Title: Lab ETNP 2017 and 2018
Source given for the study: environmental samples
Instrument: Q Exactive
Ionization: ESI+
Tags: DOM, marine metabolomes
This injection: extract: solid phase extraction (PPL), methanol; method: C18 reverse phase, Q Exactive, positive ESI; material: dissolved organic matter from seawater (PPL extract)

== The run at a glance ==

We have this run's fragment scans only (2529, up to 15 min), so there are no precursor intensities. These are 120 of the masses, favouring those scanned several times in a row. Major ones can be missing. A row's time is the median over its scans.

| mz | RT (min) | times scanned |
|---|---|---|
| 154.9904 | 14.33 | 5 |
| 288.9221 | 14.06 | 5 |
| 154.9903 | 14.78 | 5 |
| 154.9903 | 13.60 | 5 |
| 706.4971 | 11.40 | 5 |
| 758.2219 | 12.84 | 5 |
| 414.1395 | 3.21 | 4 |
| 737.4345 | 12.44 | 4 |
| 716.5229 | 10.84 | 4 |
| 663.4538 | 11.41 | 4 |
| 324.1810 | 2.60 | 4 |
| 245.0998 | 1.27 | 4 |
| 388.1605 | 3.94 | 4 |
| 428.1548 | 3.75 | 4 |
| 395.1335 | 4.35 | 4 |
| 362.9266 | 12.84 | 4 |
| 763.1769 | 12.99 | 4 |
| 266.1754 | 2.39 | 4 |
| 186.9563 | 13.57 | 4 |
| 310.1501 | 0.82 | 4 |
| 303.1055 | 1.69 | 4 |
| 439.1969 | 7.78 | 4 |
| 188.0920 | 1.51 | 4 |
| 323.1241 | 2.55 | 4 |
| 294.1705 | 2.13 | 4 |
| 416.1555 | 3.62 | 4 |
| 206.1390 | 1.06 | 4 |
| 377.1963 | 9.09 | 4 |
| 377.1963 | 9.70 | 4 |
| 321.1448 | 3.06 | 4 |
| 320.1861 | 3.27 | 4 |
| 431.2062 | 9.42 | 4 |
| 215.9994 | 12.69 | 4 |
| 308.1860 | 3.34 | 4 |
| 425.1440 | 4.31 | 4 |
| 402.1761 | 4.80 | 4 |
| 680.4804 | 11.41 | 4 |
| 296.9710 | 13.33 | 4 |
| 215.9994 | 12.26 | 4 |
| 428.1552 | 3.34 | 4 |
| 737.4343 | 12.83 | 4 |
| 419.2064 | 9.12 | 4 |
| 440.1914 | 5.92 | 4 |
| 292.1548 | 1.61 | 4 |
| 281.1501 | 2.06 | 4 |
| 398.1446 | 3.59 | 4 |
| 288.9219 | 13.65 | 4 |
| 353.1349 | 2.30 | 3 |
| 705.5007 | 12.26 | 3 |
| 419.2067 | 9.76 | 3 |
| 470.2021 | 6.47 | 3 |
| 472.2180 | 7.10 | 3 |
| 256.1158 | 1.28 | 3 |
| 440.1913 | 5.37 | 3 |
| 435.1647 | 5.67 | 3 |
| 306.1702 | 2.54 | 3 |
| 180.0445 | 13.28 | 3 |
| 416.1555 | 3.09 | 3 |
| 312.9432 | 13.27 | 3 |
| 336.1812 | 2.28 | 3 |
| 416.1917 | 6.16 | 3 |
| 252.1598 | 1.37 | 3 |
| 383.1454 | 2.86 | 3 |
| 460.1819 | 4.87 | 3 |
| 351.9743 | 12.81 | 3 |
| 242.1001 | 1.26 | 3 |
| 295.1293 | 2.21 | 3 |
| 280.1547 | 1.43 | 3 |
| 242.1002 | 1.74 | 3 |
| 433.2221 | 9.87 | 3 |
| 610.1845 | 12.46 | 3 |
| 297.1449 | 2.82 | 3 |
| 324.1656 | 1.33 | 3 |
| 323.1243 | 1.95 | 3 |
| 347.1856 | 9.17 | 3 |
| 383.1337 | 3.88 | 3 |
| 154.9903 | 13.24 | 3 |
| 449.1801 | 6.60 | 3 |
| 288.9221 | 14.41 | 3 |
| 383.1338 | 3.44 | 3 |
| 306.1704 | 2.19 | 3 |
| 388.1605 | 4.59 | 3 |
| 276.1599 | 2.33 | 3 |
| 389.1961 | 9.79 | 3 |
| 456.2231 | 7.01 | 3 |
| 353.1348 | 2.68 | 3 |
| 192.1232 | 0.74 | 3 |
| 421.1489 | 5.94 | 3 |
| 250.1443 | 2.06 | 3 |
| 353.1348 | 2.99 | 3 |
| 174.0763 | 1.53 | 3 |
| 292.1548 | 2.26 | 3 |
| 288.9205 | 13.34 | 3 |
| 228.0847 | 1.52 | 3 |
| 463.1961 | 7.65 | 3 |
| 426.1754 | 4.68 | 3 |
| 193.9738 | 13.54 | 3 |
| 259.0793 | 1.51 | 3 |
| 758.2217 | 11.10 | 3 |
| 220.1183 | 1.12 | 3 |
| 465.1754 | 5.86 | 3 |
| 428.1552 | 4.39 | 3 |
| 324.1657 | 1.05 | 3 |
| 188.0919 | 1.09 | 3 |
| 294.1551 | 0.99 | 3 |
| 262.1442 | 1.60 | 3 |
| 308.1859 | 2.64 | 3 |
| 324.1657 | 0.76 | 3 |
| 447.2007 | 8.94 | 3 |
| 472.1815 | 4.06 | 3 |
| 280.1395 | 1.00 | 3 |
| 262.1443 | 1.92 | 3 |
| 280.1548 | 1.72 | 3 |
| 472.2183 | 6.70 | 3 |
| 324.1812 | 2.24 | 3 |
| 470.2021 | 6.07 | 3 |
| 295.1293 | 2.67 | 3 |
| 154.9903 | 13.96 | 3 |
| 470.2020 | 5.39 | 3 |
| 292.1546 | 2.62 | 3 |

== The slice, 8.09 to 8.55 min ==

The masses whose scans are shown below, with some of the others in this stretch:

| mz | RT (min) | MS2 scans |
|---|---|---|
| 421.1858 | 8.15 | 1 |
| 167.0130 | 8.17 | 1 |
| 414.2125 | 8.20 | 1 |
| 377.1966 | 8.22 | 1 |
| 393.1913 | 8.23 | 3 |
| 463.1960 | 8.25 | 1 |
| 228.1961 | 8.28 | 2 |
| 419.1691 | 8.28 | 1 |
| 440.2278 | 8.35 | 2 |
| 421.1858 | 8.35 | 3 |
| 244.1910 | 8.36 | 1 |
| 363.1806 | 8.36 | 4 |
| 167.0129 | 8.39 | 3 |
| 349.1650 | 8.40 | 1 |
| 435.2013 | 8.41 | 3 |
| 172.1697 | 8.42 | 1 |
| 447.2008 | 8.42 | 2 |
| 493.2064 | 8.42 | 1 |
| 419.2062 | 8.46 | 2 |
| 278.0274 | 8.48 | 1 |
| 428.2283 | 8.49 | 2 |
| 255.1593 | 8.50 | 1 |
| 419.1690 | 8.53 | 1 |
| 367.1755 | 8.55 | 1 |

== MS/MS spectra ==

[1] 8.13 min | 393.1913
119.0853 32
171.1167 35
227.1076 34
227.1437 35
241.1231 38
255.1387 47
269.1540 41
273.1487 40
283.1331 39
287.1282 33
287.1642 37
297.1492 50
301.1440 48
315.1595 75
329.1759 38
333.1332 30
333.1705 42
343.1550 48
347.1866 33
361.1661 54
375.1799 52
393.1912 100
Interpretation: C21H29O7+; most likely C21H28O7 as [M+H]+. No structure assigned. Estimated probability 0.88.
Fragment ions:
  119.0853 C9H11+
  171.1167 C13H15+
  227.1076 C15H15O2+
  227.1437 C16H19O+
  241.1231 C16H17O2+
  255.1387 C17H19O2+
  269.1540 C18H21O2+
  273.1487 C17H21O3+
  283.1331 C18H19O3+
  287.1282 C17H19O4+
  287.1642 C18H23O3+
  297.1492 C19H21O3+
  301.1440 C18H21O4+ loss of C3H8O3
  315.1595 C19H23O4+ loss of C2H6O3
  329.1759 C20H25O4+ loss of CH2O2 + H2O
  333.1332 C18H21O6+ loss of C3H8O
  333.1705 C19H25O5+ loss of C2H4O2
  343.1550 C20H23O5+
  347.1866 C20H27O5+ loss of CH2O2
  361.1661 C20H25O6+ loss of CH4O
  375.1799 C21H27O6+ loss of H2O
  393.1912 C21H29O7+ (precursor)

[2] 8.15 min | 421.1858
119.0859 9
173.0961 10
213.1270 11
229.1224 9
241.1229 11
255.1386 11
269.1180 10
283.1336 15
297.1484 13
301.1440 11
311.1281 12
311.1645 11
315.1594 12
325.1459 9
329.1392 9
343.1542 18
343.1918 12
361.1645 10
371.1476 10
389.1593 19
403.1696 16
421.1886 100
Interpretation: C22H29O8+; most likely C22H28O8 as [M+H]+. No structure assigned. Estimated probability 0.87.
Fragment ions:
  119.0859 C9H11+
  173.0961 C12H13O+
  213.1270 C15H17O+
  229.1224 C15H17O2+
  241.1229 C16H17O2+
  255.1386 C17H19O2+
  269.1180 C17H17O3+
  283.1336 C18H19O3+
  297.1484 C19H21O3+
  301.1440 C18H21O4+
  311.1281 C19H19O4+
  311.1645 C20H23O3+
  315.1594 C19H23O4+
  329.1392 C19H21O5+ loss of C3H8O3
  343.1542 C20H23O5+ loss of C2H6O3
  343.1918 C21H27O4+ loss of CH2O4
  361.1645 C20H25O6+ loss of C2H4O2
  389.1593 C21H25O7+ loss of CH4O
  421.1886 C22H29O8+ (precursor)

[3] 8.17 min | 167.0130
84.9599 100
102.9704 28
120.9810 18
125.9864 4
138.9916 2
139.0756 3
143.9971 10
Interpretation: Likely inorganic or metal-containing ion. Estimated probability 0.80.

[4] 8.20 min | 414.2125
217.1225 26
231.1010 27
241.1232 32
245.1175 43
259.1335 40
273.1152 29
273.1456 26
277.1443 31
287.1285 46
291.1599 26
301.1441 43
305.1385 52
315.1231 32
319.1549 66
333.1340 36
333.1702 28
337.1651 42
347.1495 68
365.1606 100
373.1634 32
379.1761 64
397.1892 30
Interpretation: C20H32NO8+; most likely C20H28O8 as [M+NH4]+. No structure assigned. Estimated probability 0.96.
Fragment ions:
  217.1225 C14H17O2+
  277.1443 C16H21O4+
  287.1285 C17H19O4+
  291.1599 C17H23O4+
  301.1441 C18H21O4+
  305.1385 C17H21O5+
  315.1231 C18H19O5+
  319.1549 C18H23O5+
  333.1340 C18H21O6+
  333.1702 C19H25O5+
  337.1651 C18H25O6+ loss of C2H7NO2
  347.1495 C19H23O6+
  365.1606 C19H25O7+
  379.1761 C20H27O7+ loss of H2O + NH3

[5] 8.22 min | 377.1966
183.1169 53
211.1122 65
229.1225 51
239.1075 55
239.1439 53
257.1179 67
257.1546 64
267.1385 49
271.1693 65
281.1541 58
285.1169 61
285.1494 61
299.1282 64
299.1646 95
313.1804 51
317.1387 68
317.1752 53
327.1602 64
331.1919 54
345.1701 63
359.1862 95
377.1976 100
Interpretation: C21H29O6+; most likely C21H28O6 as [M+H]+. No structure assigned. Estimated probability 0.86.
Fragment ions:
  183.1169 C14H15+
  211.1122 C15H15O+
  229.1225 C15H17O2+
  239.1439 C17H19O+
  257.1179 C16H17O3+
  257.1546 C17H21O2+
  267.1385 C18H19O2+
  271.1693 C18H23O2+
  281.1541 C19H21O2+
  285.1494 C18H21O3+ loss of C3H8O3
  299.1282 C18H19O4+
  299.1646 C19H23O3+ loss of C2H6O3
  313.1804 C20H25O3+ loss of CH2O2 + H2O
  317.1387 C18H21O5+ loss of C3H8O
  317.1752 C19H25O4+ loss of C2H4O2
  327.1602 C20H23O4+
  331.1919 C20H27O4+ loss of CH2O2
  345.1701 C20H25O5+ loss of CH4O
  359.1862 C21H27O5+ loss of H2O
  377.1976 C21H29O6+ (precursor)

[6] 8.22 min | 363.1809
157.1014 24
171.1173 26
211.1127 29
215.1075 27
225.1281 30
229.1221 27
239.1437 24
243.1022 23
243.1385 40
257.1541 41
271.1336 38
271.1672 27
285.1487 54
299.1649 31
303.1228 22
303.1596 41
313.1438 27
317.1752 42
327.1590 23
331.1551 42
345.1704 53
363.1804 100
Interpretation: Ion formula C20H27O6+; adduct and structure open. Estimated probability 1.00.
Fragment ions:
  157.1014 C12H13+
  171.1173 C13H15+
  211.1127 C15H15O+
  215.1075 C14H15O2+
  225.1281 C16H17O+
  229.1221 C15H17O2+
  239.1437 C17H19O+
  243.1022 C15H15O3+
  243.1385 C16H19O2+
  257.1541 C17H21O2+
  271.1336 C17H19O3+ loss of C3H8O3
  285.1487 C18H21O3+ loss of C2H6O3
  299.1649 C19H23O3+ loss of CH2O2 + H2O
  303.1228 C17H19O5+ loss of C3H8O
  303.1596 C18H23O4+ loss of C2H4O2
  313.1438 C19H21O4+
  317.1752 C19H25O4+ loss of CH2O2
  327.1590 C20H23O4+ loss of 2 H2O
  331.1551 C19H23O5+ loss of CH4O
  345.1704 C20H25O5+ loss of H2O
  363.1804 C20H27O6+ (precursor)

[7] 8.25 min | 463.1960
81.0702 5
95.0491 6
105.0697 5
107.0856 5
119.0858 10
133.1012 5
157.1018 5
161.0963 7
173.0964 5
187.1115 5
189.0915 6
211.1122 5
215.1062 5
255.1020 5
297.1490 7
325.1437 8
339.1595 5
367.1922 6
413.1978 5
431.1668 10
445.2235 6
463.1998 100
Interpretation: Best ion formula, uncertain: C24H31O9+. Estimated probability 0.57.
Fragment ions:
  81.0702 C6H9+
  95.0491 C6H7O+
  105.0697 C8H9+
  107.0856 C8H11+
  119.0858 C9H11+
  133.1012 C10H13+
  157.1018 C12H13+
  161.0963 C11H13O+
  173.0964 C12H13O+
  187.1115 C13H15O+
  189.0915 C12H13O2+
  211.1122 C15H15O+
  215.1062 C14H15O2+
  255.1020 C16H15O3+
  297.1490 C19H21O3+
  325.1437 C20H21O4+
  339.1595 C21H23O4+
  463.1998 C24H31O9+ (precursor)

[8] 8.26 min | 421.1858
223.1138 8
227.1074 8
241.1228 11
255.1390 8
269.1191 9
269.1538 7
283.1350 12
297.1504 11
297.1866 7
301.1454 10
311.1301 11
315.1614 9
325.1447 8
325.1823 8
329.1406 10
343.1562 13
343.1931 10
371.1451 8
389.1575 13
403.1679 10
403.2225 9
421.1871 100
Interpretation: Ion formula C22H29O8+; adduct and structure open. This scan alone may not settle the call.

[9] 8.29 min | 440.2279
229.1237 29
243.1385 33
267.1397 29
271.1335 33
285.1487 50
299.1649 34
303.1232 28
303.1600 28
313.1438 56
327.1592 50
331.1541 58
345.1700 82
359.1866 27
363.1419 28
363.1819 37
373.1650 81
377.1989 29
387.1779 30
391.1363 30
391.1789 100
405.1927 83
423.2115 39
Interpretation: C22H34NO8+; most likely C22H30O8 as [M+NH4]+. No structure assigned. Estimated probability 0.99.
Fragment ions:
  243.1385 C16H19O2+
  299.1649 C19H23O3+
  303.1600 C18H23O4+
  313.1438 C19H21O4+
  327.1592 C20H23O4+
  331.1541 C19H23O5+
  345.1700 C20H25O5+
  359.1866 C21H27O5+
  363.1819 C20H27O6+ loss of C2H7NO2
  373.1650 C21H25O6+
  405.1927 C22H29O7+ loss of H2O + NH3

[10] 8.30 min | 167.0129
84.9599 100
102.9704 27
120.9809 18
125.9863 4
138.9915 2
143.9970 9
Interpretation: Likely inorganic or metal-containing ion. Estimated probability 0.80.

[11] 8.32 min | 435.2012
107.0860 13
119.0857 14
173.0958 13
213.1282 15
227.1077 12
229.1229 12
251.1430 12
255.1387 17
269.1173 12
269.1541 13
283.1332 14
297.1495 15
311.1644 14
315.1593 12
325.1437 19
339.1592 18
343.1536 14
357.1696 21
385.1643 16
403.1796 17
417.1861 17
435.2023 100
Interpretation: C23H31O8+; most likely C23H30O8 as [M+H]+. No structure assigned. Estimated probability 0.87.
Fragment ions:
  107.0860 C8H11+
  119.0857 C9H11+
  173.0958 C12H13O+
  213.1282 C15H17O+
  227.1077 C15H15O2+
  229.1229 C15H17O2+
  251.1430 C18H19O+
  255.1387 C17H19O2+
  269.1173 C17H17O3+
  269.1541 C18H21O2+
  283.1332 C18H19O3+
  297.1495 C19H21O3+
  311.1644 C20H23O3+
  315.1593 C19H23O4+
  325.1437 C20H21O4+
  339.1592 C21H23O4+
  343.1536 C20H23O5+ loss of C3H8O3
  357.1696 C21H25O5+ loss of C2H6O3
  385.1643 C22H25O6+
  435.2023 C23H31O8+ (precursor)

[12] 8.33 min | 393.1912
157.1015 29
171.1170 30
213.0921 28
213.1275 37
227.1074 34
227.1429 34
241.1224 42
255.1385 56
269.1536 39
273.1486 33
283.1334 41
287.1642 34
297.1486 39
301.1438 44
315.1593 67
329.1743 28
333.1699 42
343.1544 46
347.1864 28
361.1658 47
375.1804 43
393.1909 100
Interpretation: C21H29O7+; most likely C21H28O7 as [M+H]+. No structure assigned. Estimated probability 0.87.
Fragment ions:
  157.1015 C12H13+
  171.1170 C13H15+
  213.0921 C14H13O2+
  213.1275 C15H17O+
  227.1074 C15H15O2+
  227.1429 C16H19O+
  241.1224 C16H17O2+
  255.1385 C17H19O2+
  269.1536 C18H21O2+
  273.1486 C17H21O3+
  283.1334 C18H19O3+
  287.1642 C18H23O3+
  297.1486 C19H21O3+
  301.1438 C18H21O4+ loss of C3H8O3
  315.1593 C19H23O4+ loss of C2H6O3
  329.1743 C20H25O4+ loss of CH2O2 + H2O
  333.1699 C19H25O5+ loss of C2H4O2
  343.1544 C20H23O5+
  347.1864 C20H27O5+ loss of CH2O2
  361.1658 C20H25O6+ loss of CH4O
  375.1804 C21H27O6+ loss of H2O
  393.1909 C21H29O7+ (precursor)

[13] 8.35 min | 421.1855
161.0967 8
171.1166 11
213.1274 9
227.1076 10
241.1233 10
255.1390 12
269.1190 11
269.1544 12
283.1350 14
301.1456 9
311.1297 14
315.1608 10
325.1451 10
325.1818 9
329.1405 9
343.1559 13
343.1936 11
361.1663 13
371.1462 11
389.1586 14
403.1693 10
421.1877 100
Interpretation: C22H29O8+; most likely C22H28O8 as [M+H]+. No structure assigned.

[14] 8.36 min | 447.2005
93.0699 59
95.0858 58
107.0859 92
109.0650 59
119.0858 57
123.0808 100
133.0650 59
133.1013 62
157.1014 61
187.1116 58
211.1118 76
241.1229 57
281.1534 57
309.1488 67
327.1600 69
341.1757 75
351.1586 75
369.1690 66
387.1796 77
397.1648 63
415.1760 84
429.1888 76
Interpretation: Best ion formula, uncertain: C24H31O8+. This scan alone may not settle the call. Estimated probability 0.88.
Fragment ions:
  93.0699 C7H9+
  95.0858 C7H11+
  107.0859 C8H11+
  109.0650 C7H9O+
  119.0858 C9H11+
  123.0808 C8H11O+
  133.0650 C9H9O+
  133.1013 C10H13+
  157.1014 C12H13+
  187.1116 C13H15O+
  211.1118 C15H15O+
  241.1229 C16H17O2+
  281.1534 C19H21O2+
  309.1488 C20H21O3+
  327.1600 C20H23O4+
  341.1757 C21H25O4+
  351.1586 C22H23O4+
  387.1796 C22H27O6+ loss of C2H4O2
  397.1648 C23H25O6+
  415.1760 C23H27O7+ loss of CH4O

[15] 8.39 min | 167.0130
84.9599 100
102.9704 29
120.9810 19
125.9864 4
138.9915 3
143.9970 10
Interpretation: Likely inorganic or metal-containing ion. Estimated probability 0.80.

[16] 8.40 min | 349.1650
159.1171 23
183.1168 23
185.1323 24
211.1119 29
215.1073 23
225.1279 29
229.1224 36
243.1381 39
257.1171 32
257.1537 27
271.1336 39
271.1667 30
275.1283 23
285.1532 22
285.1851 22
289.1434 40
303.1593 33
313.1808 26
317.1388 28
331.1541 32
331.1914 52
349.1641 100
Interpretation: Ion formula C19H25O6+; adduct and structure open. Estimated probability 1.00.
Fragment ions:
  159.1171 C12H15+
  183.1168 C14H15+
  185.1323 C14H17+
  211.1119 C15H15O+
  215.1073 C14H15O2+
  225.1279 C16H17O+
  229.1224 C15H17O2+
  243.1381 C16H19O2+
  257.1171 C16H17O3+ loss of C3H8O3
  257.1537 C17H21O2+ loss of C2H4O4
  271.1336 C17H19O3+ loss of C2H6O3
  275.1283 C16H19O4+ loss of C3H6O2
  289.1434 C17H21O4+ loss of C2H4O2
  303.1593 C18H23O4+ loss of CH2O2
  317.1388 C18H21O5+ loss of CH4O
  331.1541 C19H23O5+ loss of H2O
  349.1641 C19H25O6+ (precursor)

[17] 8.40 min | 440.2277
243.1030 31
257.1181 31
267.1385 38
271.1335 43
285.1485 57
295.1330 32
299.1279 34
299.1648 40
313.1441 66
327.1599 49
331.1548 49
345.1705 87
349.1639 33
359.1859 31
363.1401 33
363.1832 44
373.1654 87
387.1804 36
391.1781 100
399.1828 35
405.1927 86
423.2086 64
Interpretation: C22H34NO8+; most likely C22H30O8 as [M+NH4]+. No structure assigned. Estimated probability 0.94.
Fragment ions:
  295.1330 C19H19O3+
  299.1648 C19H23O3+
  313.1441 C19H21O4+
  327.1599 C20H23O4+
  331.1548 C19H23O5+
  345.1705 C20H25O5+
  359.1859 C21H27O5+
  373.1654 C21H25O6+
  387.1804 C22H27O6+ loss of 2 H2O + NH3
  405.1927 C22H29O7+ loss of H2O + NH3

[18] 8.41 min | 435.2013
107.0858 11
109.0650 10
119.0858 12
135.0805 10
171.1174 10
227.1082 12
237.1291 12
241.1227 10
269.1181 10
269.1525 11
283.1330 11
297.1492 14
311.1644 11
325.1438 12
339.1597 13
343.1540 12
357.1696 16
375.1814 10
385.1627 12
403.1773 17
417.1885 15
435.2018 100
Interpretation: C23H31O8+; most likely C23H30O8 as [M+H]+. No structure assigned. Estimated probability 0.93. Likely class: Prenol lipids.
Fragment ions:
  107.0858 C8H11+
  109.0650 C7H9O+
  119.0858 C9H11+
  135.0805 C9H11O+
  171.1174 C13H15+
  241.1227 C16H17O2+
  269.1181 C17H17O3+
  283.1330 C18H19O3+
  297.1492 C19H21O3+
  311.1644 C20H23O3+
  325.1438 C20H21O4+
  339.1597 C21H23O4+
  343.1540 C20H23O5+ loss of C3H8O3
  357.1696 C21H25O5+ loss of C2H6O3
  375.1814 C21H27O6+ loss of C2H4O2
  435.2018 C23H31O8+ (precursor)

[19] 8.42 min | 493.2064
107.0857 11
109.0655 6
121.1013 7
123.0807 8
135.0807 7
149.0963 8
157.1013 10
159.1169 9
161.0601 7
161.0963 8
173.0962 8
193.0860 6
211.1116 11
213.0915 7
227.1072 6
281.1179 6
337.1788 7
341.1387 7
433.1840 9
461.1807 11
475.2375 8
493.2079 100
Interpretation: Best ion formula, uncertain: C25H33O10+. This scan alone may not settle the call. Estimated probability 0.70.
Fragment ions:
  107.0857 C8H11+
  109.0655 C7H9O+
  121.1013 C9H13+
  123.0807 C8H11O+
  135.0807 C9H11O+
  149.0963 C10H13O+
  157.1013 C12H13+
  159.1169 C12H15+
  161.0601 C10H9O2+
  161.0963 C11H13O+
  173.0962 C12H13O+
  193.0860 C11H13O3+
  211.1116 C15H15O+
  213.0915 C14H13O2+
  227.1072 C15H15O2+
  281.1179 C18H17O3+
  341.1387 C20H21O5+
  461.1807 C24H29O9+ loss of CH4O
  493.2079 C25H33O10+ (precursor)

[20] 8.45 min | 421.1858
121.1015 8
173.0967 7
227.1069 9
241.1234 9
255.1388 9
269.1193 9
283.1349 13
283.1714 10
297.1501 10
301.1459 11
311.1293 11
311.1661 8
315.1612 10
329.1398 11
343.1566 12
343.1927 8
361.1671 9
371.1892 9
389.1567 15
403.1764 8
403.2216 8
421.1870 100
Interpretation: Ion formula C22H29O8+; adduct and structure open. This scan alone may not settle the call.

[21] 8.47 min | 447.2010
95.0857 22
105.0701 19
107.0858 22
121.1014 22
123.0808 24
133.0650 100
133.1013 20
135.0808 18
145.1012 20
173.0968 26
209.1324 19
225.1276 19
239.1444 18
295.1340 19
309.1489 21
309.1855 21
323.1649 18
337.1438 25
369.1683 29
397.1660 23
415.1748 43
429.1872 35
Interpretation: Precursor loses CH4O to 415.1748. Fragments with one fitting formula: 145.1012 C11H13+, 135.0808 C9H11O+, 133.1013 C10H13+, 123.0808 C8H11O+, 121.1014 C9H13+, 107.0858 C8H11+, 105.0701 C8H9+, 95.0857 C7H11+.

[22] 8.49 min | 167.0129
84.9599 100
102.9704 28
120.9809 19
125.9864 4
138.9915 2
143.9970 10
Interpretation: Likely inorganic or metal-containing ion. Estimated probability 0.80.

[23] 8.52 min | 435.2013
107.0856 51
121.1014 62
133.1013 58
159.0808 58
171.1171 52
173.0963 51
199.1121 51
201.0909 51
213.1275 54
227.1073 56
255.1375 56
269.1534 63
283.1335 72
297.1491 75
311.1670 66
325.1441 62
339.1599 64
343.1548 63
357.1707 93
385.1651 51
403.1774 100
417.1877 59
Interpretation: C23H31O8+; most likely C23H30O8 as [M+H]+. No structure assigned. Estimated probability 0.93. Likely class: Prenol lipids.
Fragment ions:
  107.0856 C8H11+
  121.1014 C9H13+
  133.1013 C10H13+
  159.0808 C11H11O+
  171.1171 C13H15+
  173.0963 C12H13O+
  199.1121 C14H15O+
  201.0909 C13H13O2+
  213.1275 C15H17O+
  227.1073 C15H15O2+
  255.1375 C17H19O2+
  269.1534 C18H21O2+
  283.1335 C18H19O3+
  297.1491 C19H21O3+
  325.1441 C20H21O4+
  339.1599 C21H23O4+
  343.1548 C20H23O5+ loss of C3H8O3
  357.1707 C21H25O5+ loss of C2H6O3
  385.1651 C22H25O6+

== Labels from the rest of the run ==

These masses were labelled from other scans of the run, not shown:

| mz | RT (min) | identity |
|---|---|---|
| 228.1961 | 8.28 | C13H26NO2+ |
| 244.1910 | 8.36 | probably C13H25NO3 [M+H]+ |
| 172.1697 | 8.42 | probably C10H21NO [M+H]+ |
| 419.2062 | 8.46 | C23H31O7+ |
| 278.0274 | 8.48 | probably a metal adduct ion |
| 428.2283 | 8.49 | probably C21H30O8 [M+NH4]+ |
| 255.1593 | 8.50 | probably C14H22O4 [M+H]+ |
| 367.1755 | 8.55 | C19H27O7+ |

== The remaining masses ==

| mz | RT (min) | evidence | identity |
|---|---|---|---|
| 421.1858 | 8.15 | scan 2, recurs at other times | probably C22H28O8 [M+H]+ (perhaps background, or a peak's tail) |
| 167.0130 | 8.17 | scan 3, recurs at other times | probably an inorganic or metal-containing ion (perhaps background, or a peak's tail) |
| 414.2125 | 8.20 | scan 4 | probably C20H28O8 [M+NH4]+ |
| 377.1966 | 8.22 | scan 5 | probably C21H28O6 [M+H]+ |
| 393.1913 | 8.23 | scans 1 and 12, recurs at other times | probably C21H28O7 [M+H]+ (perhaps background, or a peak's tail) |
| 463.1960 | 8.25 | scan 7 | tentatively C24H31O9+ |
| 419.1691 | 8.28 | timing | probably [M+Na]+ of the molecule that gives 414.2125 (C20H28O8) |
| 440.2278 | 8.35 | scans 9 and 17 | probably C22H30O8 [M+NH4]+ |
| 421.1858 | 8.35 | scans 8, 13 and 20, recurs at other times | probably C22H28O8 [M+H]+ (perhaps background, or a peak's tail) |
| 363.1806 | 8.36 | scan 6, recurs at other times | C20H27O6+ (perhaps background, or a peak's tail) |
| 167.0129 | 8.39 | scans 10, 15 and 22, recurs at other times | probably an inorganic or metal-containing ion (perhaps background, or a peak's tail) |
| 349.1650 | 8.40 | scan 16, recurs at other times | C19H25O6+ (perhaps background, or a peak's tail) |
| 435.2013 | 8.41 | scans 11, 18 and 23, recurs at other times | probably C23H30O8 [M+H]+ (perhaps background, or a peak's tail) |
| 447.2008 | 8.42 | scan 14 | tentatively C24H31O8+ |
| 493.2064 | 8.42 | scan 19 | tentatively C25H33O10+ |
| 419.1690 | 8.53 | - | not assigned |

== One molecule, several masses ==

- At 8.20 min, 2 masses probably come from one molecule, C20H28O8: 414.2125 [M+NH4]+ and 419.1691 [M+Na]+.